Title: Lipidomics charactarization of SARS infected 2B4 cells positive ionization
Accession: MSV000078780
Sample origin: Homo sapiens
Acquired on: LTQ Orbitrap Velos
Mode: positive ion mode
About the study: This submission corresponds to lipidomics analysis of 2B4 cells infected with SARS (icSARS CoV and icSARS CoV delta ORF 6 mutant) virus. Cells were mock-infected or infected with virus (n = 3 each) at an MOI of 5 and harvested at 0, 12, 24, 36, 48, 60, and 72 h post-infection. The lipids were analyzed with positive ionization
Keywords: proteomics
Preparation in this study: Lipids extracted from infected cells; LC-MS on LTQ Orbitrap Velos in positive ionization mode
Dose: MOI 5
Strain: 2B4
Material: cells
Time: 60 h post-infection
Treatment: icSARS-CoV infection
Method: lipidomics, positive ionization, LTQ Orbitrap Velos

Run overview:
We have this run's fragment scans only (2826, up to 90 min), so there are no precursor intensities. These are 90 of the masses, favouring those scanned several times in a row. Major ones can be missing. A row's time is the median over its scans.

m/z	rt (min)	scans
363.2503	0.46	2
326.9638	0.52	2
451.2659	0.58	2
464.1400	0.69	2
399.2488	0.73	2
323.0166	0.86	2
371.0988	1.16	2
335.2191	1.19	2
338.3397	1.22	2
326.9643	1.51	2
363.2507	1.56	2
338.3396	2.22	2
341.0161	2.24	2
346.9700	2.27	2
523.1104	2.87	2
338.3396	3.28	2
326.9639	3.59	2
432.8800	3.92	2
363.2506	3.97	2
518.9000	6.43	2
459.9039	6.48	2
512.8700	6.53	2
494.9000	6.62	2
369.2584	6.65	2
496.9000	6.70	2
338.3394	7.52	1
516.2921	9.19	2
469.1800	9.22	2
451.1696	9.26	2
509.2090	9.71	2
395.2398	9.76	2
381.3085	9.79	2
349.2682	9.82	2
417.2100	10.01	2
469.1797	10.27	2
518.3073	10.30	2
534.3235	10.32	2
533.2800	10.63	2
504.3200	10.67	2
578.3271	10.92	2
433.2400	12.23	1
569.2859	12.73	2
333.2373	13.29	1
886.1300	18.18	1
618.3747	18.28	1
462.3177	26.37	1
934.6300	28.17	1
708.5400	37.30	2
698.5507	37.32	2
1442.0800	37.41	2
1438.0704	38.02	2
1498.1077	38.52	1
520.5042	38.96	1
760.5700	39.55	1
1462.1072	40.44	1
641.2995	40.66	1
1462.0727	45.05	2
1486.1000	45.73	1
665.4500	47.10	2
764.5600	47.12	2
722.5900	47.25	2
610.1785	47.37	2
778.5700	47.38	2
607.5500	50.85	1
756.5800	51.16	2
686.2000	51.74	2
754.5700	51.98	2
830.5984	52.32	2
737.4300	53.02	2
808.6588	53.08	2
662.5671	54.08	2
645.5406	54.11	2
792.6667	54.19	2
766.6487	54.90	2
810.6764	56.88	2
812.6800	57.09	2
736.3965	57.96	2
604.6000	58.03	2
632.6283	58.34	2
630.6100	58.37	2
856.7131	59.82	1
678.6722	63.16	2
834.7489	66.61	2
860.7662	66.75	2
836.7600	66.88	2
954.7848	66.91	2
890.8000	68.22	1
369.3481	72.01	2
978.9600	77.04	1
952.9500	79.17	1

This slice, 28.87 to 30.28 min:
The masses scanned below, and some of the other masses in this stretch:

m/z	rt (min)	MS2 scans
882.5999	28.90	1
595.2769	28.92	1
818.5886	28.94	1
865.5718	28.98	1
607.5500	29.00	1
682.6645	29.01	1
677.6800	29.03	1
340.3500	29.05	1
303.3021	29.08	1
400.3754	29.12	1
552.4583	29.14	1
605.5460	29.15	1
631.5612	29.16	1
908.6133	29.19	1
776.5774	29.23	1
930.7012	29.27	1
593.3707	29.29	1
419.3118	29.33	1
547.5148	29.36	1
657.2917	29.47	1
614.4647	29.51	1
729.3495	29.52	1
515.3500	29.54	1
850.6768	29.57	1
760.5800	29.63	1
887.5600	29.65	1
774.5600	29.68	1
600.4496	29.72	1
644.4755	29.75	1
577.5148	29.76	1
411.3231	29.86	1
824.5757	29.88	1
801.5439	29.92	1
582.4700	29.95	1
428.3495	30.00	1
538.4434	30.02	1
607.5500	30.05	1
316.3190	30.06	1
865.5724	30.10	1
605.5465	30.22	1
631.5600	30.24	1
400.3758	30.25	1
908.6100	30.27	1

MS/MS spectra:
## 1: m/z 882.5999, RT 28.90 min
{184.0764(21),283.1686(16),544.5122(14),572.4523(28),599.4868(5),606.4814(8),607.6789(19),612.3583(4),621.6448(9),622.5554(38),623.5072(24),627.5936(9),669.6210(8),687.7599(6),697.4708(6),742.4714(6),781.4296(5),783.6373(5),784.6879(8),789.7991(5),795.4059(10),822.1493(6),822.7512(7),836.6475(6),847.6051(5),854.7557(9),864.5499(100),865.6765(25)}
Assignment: Ion formula probably C52H85NO8P+.

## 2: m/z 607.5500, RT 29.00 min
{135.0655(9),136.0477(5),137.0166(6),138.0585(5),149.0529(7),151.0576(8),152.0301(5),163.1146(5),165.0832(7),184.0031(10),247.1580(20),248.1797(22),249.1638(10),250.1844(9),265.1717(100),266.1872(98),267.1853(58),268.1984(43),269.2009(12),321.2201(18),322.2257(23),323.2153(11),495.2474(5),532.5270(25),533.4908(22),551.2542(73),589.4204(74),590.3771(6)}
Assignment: Ion formula probably C39H73O4+. What was isolated is the M+2 isotope of that ion.

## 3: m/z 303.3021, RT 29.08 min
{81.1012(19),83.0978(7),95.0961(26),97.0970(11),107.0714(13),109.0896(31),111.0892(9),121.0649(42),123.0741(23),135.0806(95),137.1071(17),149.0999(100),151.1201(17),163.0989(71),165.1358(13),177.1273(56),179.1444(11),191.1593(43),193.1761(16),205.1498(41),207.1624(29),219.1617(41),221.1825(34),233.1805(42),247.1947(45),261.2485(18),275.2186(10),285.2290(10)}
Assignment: Ion formula probably C22H39+. A better scan would help confirm this. Some main peaks are unassigned, so the spectrum may be mixed.

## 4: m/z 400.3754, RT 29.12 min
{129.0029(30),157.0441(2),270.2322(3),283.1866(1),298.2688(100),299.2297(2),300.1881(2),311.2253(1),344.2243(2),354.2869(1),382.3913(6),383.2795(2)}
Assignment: Ion formula probably C24H50NO3+. A better scan would help confirm this. Some main peaks are unassigned, so the spectrum may be mixed.

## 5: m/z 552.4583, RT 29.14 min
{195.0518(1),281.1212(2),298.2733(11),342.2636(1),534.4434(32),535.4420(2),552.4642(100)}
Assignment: Ion formula probably C33H62NO5+.
Fragment ions: m/z 552.4642 precursor; m/z 534.4434 C33H60NO4+ (H2O lost); m/z 298.2733 C18H36NO2+

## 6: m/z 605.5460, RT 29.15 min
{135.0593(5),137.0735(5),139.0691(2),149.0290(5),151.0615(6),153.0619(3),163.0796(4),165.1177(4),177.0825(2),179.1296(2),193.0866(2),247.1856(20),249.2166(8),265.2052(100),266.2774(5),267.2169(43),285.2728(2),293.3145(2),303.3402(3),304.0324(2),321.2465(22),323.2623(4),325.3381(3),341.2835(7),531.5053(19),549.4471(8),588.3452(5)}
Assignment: The ion is C39H73O4+. A better scan would help confirm this.

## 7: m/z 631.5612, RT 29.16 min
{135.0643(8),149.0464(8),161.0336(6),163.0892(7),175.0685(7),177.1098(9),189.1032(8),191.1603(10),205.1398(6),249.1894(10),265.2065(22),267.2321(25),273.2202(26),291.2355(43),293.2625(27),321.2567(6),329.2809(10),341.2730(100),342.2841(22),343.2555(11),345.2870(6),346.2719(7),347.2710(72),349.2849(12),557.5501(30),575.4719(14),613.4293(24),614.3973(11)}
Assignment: Ion formula probably C41H75O4+. A better scan would help confirm this.

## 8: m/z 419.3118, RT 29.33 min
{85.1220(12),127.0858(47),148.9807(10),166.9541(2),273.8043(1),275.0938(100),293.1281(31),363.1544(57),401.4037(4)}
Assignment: Ion formula probably C26H43O4+. A better scan would help confirm this. Some main peaks are unassigned, so the spectrum may be mixed.

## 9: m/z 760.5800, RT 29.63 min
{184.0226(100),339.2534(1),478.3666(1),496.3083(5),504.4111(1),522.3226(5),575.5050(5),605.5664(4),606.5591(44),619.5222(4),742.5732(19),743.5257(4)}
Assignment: Ion formula probably C42H83NO8P+.
Fragment ions: m/z 742.5732 C42H81NO7P+ (H2O lost); m/z 606.5591 C35H77NO4P+ (C7H6O4 lost); m/z 575.5050 C37H67O4+; m/z 522.3226 C25H49NO8P+; m/z 184.0226 C7H6NO5+

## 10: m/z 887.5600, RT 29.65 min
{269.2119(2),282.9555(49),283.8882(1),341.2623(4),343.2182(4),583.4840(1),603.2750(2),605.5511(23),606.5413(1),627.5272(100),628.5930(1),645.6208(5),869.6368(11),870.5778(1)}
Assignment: C47H84O13P+; most likely C47H83O13P as [M+H]+. No structure assigned.
Fragment ions: m/z 645.6208 C43H81O3+; m/z 605.5511 C39H73O4+

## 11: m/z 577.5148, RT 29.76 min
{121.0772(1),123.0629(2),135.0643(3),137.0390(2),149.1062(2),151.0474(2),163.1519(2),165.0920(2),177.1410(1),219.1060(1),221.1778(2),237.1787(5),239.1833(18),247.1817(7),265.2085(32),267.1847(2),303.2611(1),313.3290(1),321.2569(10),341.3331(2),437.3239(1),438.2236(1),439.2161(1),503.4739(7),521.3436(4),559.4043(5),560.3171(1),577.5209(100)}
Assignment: Ion formula probably C37H69O4+. A better scan would help confirm this.

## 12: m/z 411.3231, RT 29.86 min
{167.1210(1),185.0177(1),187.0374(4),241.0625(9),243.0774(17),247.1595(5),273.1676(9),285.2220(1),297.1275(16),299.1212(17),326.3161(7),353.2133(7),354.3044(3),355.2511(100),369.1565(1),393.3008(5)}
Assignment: Ion formula probably C28H43O2+. A better scan would help confirm this. Some main peaks are unassigned, so the spectrum may be mixed.

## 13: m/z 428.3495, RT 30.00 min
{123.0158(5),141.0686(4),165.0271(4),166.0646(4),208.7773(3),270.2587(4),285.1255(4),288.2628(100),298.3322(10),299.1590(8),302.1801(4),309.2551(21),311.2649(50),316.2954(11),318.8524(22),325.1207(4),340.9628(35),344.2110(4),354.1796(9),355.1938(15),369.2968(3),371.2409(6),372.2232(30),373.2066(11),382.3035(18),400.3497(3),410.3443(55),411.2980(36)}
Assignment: Ion formula probably C28H46NO2+. A better scan would help confirm this. Some main peaks are unassigned, so the spectrum may be mixed.

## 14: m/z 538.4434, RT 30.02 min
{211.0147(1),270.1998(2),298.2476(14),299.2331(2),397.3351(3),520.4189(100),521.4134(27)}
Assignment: Ion formula probably C32H60NO5+. A better scan would help confirm this.

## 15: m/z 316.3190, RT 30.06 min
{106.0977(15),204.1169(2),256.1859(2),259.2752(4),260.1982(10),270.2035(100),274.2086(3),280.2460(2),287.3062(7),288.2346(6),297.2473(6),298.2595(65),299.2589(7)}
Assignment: Ion formula probably C19H42NO2+. A better scan would help confirm this.

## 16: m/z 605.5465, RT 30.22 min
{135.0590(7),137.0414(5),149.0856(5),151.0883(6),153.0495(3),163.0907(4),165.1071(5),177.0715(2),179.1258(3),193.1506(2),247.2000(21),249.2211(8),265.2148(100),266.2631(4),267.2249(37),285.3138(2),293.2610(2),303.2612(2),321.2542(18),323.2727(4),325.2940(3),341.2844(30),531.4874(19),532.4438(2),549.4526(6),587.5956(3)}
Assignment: Ion formula probably C39H73O4+.
Fragment ions: m/z 321.2542 C24H33+; m/z 265.2148 C17H29O2+; m/z 249.2211 C17H29O+

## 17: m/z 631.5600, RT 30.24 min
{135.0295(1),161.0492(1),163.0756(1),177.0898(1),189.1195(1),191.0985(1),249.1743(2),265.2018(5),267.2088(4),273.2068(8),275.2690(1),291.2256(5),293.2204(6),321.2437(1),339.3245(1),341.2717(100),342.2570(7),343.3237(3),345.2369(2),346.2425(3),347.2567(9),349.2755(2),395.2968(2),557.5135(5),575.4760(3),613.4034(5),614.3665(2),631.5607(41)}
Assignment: The ion is C41H75O4+. A better scan would help confirm this.

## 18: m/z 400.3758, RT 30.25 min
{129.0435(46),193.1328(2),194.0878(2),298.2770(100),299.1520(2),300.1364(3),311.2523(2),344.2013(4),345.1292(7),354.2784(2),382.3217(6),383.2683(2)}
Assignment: Ion formula probably C24H50NO3+. A better scan would help confirm this.

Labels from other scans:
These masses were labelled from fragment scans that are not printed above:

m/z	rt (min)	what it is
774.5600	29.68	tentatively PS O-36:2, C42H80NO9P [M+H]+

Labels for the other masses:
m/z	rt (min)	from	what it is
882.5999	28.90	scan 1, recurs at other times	tentatively C52H85NO8P+ (perhaps background, or a peak's tail)
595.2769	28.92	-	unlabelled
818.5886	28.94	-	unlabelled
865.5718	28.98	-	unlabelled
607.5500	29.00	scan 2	perhaps an isotope peak of C39H73O4+
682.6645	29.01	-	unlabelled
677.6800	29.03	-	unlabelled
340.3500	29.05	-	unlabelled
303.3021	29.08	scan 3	tentatively C22H39+ (the spectrum may be mixed)
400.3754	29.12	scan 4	tentatively C24H50NO3+ (the spectrum may be mixed)
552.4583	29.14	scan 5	tentatively C33H62NO5+
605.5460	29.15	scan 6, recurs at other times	probably C39H73O4+ (perhaps background, or a peak's tail)
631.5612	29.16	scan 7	tentatively C41H75O4+
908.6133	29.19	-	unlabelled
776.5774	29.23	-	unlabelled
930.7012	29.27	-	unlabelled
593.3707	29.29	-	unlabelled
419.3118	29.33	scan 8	tentatively C26H43O4+ (the spectrum may be mixed)
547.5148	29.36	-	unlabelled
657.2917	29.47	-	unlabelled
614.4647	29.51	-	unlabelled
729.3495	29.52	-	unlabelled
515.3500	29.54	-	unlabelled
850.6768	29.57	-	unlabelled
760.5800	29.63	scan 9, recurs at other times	tentatively C42H83NO8P+ (perhaps background, or a peak's tail)
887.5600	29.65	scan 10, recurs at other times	probably C47H83O13P [M+H]+ (perhaps background, or a peak's tail)
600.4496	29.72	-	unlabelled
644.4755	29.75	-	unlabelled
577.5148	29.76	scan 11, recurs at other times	tentatively C37H69O4+ (perhaps background, or a peak's tail)
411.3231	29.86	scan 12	tentatively C28H43O2+ (the spectrum may be mixed)
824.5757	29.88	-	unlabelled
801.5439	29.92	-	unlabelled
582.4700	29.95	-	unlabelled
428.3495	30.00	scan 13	tentatively C28H46NO2+ (the spectrum may be mixed)
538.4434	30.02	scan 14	tentatively C32H60NO5+
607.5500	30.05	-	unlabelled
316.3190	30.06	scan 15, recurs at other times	tentatively C19H42NO2+ (perhaps background, or a peak's tail)
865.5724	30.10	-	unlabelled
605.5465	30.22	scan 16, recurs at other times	tentatively C39H73O4+ (perhaps background, or a peak's tail)
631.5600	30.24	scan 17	probably C41H75O4+
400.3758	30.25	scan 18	tentatively C24H50NO3+
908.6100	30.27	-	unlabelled